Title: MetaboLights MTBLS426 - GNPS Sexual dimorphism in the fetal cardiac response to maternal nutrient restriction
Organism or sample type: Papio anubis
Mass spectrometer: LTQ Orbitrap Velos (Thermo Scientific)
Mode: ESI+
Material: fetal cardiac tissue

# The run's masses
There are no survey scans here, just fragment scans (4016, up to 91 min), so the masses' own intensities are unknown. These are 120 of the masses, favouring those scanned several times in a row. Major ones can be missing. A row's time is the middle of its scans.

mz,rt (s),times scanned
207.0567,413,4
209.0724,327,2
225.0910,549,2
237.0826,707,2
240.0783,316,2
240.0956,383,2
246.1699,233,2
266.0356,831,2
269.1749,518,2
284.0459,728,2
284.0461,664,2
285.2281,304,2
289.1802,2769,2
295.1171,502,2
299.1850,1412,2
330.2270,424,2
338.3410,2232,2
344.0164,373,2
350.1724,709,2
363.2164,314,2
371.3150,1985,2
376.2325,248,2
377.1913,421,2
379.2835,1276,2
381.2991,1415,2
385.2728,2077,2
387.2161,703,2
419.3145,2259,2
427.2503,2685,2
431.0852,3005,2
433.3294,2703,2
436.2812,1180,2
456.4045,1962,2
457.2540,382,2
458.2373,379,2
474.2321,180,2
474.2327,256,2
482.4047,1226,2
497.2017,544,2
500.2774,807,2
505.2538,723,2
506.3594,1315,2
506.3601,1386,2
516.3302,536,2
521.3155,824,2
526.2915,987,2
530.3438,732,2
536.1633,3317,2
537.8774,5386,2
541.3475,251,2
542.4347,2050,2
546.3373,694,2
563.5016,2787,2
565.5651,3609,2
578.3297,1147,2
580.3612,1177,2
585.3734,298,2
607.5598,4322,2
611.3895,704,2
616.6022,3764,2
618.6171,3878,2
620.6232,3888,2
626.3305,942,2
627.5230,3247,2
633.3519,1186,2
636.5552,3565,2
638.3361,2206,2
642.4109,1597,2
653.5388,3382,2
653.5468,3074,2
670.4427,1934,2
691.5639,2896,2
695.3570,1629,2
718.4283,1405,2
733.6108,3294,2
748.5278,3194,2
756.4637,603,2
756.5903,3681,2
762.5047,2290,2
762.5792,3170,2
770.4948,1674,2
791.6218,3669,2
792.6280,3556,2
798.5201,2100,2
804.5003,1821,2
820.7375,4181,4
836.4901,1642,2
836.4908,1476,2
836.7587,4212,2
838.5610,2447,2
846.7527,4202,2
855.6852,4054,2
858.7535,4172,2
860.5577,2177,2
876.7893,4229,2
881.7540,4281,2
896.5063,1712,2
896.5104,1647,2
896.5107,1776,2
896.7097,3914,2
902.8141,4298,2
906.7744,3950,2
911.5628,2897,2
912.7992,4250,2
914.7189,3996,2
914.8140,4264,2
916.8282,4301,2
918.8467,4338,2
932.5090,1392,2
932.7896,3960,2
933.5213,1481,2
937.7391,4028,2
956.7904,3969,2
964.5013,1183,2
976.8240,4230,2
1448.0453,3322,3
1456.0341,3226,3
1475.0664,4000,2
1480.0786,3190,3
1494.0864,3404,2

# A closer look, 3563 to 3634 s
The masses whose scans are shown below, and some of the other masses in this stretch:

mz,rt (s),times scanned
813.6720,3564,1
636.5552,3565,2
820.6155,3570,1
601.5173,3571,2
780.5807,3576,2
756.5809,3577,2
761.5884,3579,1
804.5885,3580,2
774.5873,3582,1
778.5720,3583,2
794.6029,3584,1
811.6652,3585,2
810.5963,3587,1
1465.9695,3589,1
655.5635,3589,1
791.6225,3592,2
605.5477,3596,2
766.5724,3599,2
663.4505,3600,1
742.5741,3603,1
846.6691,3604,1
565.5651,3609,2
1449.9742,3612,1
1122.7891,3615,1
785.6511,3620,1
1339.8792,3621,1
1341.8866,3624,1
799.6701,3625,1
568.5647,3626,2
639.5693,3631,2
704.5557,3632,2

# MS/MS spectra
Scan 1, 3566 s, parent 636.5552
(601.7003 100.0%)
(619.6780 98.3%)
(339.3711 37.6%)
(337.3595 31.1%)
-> Likely inorganic or metal-containing ion.

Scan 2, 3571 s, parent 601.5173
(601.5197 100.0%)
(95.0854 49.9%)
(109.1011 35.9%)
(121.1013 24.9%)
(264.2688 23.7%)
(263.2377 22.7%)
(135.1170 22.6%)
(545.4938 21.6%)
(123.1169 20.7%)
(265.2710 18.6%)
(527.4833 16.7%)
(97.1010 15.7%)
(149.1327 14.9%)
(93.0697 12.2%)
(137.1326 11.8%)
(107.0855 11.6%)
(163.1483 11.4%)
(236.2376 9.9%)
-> Ion C39H69O4+, likely [M+H-H2O]+ of C39H70O5; structure open.
Peak formulas, by exact mass: 601.5197 = C39H69O4+ precursor; 545.4938 = C36H65O3+ loss of C3H4O; 527.4833 = C36H63O2+ loss of C3H6O2; 263.2377 = C18H31O+; 163.1483 = C12H19+; 149.1327 = C11H17+; 137.1326 = C10H17+; 135.1170 = C10H15+; 123.1169 = C9H15+; 121.1013 = C9H13+; 109.1011 = C8H13+; 107.0855 = C8H11+; 97.1010 = C7H13+; 95.0854 = C7H11+; 93.0697 = C7H9+

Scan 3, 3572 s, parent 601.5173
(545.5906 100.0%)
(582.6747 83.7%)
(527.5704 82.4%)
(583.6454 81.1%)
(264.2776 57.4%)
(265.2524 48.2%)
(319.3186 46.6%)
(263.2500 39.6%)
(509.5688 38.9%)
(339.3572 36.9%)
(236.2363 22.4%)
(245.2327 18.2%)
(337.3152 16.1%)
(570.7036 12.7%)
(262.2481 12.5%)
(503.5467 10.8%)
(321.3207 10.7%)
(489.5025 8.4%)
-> Best ion formula, uncertain: C39H69O4+. Much of the strong signal is not assigned to this ion.

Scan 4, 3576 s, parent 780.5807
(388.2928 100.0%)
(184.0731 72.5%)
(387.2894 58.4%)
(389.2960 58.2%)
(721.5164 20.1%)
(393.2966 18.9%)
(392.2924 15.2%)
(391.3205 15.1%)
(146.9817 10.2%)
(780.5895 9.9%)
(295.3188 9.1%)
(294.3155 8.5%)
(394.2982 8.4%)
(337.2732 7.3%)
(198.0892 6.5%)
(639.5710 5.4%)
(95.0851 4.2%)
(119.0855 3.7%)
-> Best ion formula, uncertain: C45H81NO7P+. What was isolated is the M+2 isotope of that ion.

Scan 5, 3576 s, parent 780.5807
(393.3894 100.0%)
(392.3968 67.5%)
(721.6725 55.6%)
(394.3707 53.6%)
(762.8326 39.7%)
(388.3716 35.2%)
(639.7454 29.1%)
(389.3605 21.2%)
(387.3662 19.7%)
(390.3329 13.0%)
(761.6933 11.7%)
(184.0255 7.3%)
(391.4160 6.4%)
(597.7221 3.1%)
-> Best ion formula, uncertain: C45H81NO7P+. What was isolated is the M+2 isotope of that ion.

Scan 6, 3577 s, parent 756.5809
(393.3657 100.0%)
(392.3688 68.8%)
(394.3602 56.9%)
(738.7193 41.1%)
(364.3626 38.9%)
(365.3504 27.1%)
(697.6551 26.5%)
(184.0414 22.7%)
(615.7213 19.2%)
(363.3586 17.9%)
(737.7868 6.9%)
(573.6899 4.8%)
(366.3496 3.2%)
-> Best ion formula, uncertain: C43H81NO7P+. What was isolated is the M+2 isotope of that ion.

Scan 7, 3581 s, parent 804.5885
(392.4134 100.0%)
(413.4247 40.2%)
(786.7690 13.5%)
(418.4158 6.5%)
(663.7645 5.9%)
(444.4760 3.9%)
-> The ion is C47H83NO7P+. This scan alone may not settle the call. Much of the strong signal is not assigned to this ion.

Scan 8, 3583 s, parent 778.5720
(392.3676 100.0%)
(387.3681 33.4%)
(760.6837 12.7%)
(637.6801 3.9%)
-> The ion is C45H81NO7P+. This scan alone may not settle the call.

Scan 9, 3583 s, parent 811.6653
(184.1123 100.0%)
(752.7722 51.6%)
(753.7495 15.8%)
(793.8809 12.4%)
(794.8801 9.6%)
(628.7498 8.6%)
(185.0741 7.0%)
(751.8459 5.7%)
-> A weak lead: SM 42:3;O2, C47H91N2O6P, [M+H]+.
Peak formulas, by exact mass: 184.1123 = C13H14N+

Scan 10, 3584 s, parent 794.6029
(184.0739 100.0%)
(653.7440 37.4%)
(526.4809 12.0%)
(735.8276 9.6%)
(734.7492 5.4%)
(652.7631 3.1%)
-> ether phosphatidylcholine; PC O-38:5; C46H84NO7P; [M+H]+.
Peak formulas, by exact mass: 526.4809 = C32H64NO4+; 184.0739 = C5H15NO4P+

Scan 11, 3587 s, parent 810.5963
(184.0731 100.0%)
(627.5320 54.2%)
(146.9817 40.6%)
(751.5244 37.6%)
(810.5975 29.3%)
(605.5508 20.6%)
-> A weak lead: PC 38:4, C46H84NO8P, [M+H]+. This scan alone may not settle the call.
Peak formulas, by exact mass: 810.5975 = C46H85NO8P+ precursor; 751.5244 = C43H76O8P+ loss of C3H9N; 627.5320 = C41H71O4+; 605.5508 = C39H73O4+; 184.0731 = C5H15NO4P+

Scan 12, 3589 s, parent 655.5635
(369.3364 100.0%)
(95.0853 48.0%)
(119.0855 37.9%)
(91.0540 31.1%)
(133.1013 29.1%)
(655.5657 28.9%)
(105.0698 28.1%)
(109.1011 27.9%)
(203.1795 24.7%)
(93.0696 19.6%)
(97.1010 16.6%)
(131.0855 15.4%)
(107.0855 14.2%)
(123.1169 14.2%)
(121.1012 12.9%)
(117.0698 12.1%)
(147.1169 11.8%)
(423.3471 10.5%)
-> Best ion formula, uncertain: C43H75O4+.
Peak formulas, by exact mass: 655.5657 = C43H75O4+ precursor; 423.3471 = C26H47O4+; 369.3364 = C23H45O3+; 203.1795 = C15H23+; 147.1169 = C11H15+; 133.1013 = C10H13+; 131.0855 = C10H11+; 123.1169 = C9H15+; 121.1012 = C9H13+; 119.0855 = C9H11+; 117.0698 = C9H9+; 109.1011 = C8H13+; 107.0855 = C8H11+; 105.0698 = C8H9+; 97.1010 = C7H13+; 95.0853 = C7H11+; 93.0696 = C7H9+; 91.0540 = C7H7+

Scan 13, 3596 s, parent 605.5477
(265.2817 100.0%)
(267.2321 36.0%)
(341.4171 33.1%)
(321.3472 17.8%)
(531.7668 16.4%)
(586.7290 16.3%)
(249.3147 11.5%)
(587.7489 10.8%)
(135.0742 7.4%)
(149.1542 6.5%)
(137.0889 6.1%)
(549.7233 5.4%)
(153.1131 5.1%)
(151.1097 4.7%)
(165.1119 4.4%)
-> The ion is C39H73O4+. This scan alone may not settle the call.

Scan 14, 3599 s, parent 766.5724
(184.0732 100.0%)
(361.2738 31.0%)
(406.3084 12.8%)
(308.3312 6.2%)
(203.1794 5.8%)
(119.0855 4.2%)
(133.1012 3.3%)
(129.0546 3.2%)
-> [M+H]+ of PC O-36:5, C44H80NO7P (rule-based lipid annotation).
Peak formulas, by exact mass: 361.2738 = C23H37O3+; 308.3312 = C21H42N+; 203.1794 = C15H23+; 184.0732 = C5H15NO4P+; 119.0855 = C9H11+

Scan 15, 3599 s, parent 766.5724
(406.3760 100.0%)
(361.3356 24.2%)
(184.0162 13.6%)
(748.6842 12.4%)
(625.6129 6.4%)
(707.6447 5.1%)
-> The ion is C44H81NO7P+. This scan alone may not settle the call.

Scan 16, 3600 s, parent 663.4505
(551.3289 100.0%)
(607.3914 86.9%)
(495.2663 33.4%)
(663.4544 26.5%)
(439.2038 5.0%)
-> [M+H]+ of C42H63O4P, probably Tris(2,4-di-tert-butylphenyl)phosphate, CC(C)(C)c1ccc(OP(=O)(Oc2ccc(C(C)(C)C)cc2C(C)(C)C)Oc2ccc(C(C)(C)C)cc2C(C)(C)C)c(C(C)(C)C)c1. Class: Organic phosphoric acids and derivatives.
Chance of each structure for C42H63O4P [M+H]+: Tris(2,4-di-tert-butylphenyl)phosphate, CC(C)(C)c1ccc(OP(=O)(Oc2ccc(C(C)(C)C)cc2C(C)(C)C)Oc2ccc(C(C)(C)C)cc2C(C)(C)C)c(C(C)(C)C)c1: 78%; something else: 22%
Peak formulas, by exact mass: 663.4544 = C42H64O4P+ precursor; 607.3914 = C38H56O4P+ loss of C4H8; 551.3289 = C34H48O4P+; 495.2663 = C30H40O4P+; 439.2038 = C26H32O4P+

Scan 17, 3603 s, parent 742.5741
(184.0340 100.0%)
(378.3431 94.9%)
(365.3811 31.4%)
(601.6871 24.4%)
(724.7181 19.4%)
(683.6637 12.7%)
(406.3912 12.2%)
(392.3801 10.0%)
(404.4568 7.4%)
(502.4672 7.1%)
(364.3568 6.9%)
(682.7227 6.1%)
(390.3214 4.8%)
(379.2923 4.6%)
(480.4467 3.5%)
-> Best ion formula, uncertain: C42H81NO7P+. Much of the strong signal is not assigned to this ion.

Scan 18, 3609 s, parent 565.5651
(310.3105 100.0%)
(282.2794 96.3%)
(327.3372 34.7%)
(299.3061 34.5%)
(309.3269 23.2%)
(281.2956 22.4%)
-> [M+H]+ of C36H72N2O2; probably N-[2-(hexadecanoylamino)ethyl]octadecanamide, CCCCCCCCCCCCCCCCCC(=O)NCCNC(=O)CCCCCCCCCCCCCCC or a near isomer.
Peak formulas, by exact mass: 327.3372 = C20H43N2O+; 310.3105 = C20H40NO+; 309.3269 = C20H41N2+; 299.3061 = C18H39N2O+; 282.2794 = C18H36NO+; 281.2956 = C18H37N2+

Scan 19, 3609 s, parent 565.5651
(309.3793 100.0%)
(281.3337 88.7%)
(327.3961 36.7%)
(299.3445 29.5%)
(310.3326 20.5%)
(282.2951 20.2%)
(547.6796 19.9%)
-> The ion is C36H73N2O2+. This scan alone may not settle the call. Much of the strong signal is not assigned to this ion.

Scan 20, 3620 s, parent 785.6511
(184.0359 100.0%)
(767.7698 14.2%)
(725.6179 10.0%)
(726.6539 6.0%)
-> Probably SM 40:2;O2, C45H89N2O6P, as [M+H]+.
Peak formulas, by exact mass: 726.6539 = C44H89NO4P+ loss of CHNO2; 725.6179 = C44H86O5P+ loss of CH4N2O; 184.0359 = C4H11NO5P+

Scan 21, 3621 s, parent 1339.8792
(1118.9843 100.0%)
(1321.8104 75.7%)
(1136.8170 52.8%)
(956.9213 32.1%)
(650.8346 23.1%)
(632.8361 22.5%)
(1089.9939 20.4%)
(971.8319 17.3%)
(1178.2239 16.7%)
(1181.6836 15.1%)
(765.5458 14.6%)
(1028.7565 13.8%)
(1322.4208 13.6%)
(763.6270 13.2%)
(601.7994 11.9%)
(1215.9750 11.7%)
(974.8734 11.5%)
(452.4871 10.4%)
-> Best ion formula, uncertain: C68H127N2O23+. Another ion of the same compound would help confirm this. Much of the strong signal is not assigned to this ion.

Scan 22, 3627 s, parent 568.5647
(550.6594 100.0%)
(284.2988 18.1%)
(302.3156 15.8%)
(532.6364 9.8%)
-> The ion is C36H74NO3+. This scan alone may not settle the call. Much of the strong signal is not assigned to this ion.

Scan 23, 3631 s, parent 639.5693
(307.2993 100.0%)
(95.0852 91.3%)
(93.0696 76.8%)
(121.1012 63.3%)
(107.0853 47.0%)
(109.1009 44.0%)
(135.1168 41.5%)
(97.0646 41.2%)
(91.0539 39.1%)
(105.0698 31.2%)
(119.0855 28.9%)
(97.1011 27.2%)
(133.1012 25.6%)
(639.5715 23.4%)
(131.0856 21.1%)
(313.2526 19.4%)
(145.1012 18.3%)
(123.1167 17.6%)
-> Best ion formula, uncertain: C43H75O3+.
Peak formulas, by exact mass: 639.5715 = C43H75O3+ precursor; 313.2526 = C22H33O+; 307.2993 = C21H39O+; 145.1012 = C11H13+; 135.1168 = C10H15+; 133.1012 = C10H13+; 131.0856 = C10H11+; 123.1167 = C9H15+; 121.1012 = C9H13+; 119.0855 = C9H11+; 109.1009 = C8H13+; 107.0853 = C8H11+; 105.0698 = C8H9+; 97.1011 = C7H13+; 97.0646 = C6H9O+; 95.0852 = C7H11+; 93.0696 = C7H9+; 91.0539 = C7H7+

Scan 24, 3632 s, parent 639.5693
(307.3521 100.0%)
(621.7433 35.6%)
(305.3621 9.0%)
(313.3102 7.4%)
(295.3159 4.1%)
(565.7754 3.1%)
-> Best ion formula, uncertain: C43H75O3+. This scan alone may not settle the call. Much of the strong signal is not assigned to this ion.

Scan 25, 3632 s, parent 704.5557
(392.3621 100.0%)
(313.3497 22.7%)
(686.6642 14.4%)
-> The ion is C39H79NO7P+. This scan alone may not settle the call.

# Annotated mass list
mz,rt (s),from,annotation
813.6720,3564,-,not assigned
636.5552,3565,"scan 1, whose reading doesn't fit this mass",not assigned
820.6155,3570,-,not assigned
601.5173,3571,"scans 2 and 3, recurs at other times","probably C39H70O5 [M+H-H2O]+ (perhaps background, or a peak's tail)"
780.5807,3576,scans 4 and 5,perhaps an isotope peak of C45H81NO7P+
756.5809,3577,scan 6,perhaps an isotope peak of C43H81NO7P+
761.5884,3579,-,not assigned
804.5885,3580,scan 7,probably C47H83NO7P+ (the spectrum may be mixed)
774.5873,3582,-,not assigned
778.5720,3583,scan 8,probably C45H81NO7P+
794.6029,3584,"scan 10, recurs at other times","PC O-38:5, C46H84NO7P [M+H]+ (perhaps background, or a peak's tail)"
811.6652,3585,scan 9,"tentatively SM 42:3;O2, C47H91N2O6P [M+H]+"
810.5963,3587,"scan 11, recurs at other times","tentatively PC 38:4, C46H84NO8P [M+H]+ (perhaps background, or a peak's tail)"
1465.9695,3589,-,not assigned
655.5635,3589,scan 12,tentatively C43H75O4+
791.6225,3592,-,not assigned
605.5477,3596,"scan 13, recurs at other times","probably C39H73O4+ (perhaps background, or a peak's tail)"
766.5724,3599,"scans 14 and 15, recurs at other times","PC O-36:5, C44H80NO7P [M+H]+ (perhaps background, or a peak's tail)"
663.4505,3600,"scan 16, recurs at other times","likely Tris(2,4-di-tert-butylphenyl)phosphate, C42H63O4P [M+H]+, usually a lab contaminant (perhaps background, or a peak's tail)"
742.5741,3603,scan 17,tentatively C42H81NO7P+ (the spectrum may be mixed)
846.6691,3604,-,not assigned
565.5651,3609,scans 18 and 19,"likely N-[2-(hexadecanoylamino)ethyl]octadecanamide or an isomer, C36H72N2O2 [M+H]+, usually a lab contaminant"
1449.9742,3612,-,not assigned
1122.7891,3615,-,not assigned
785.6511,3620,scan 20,"likely SM 40:2;O2, C45H89N2O6P [M+H]+"
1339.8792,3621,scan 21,tentatively C68H127N2O23+ (the spectrum may be mixed)
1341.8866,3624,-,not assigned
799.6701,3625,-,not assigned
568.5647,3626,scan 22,probably C36H74NO3+ (the spectrum may be mixed)
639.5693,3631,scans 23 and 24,tentatively C43H75O3+
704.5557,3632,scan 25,probably C39H79NO7P+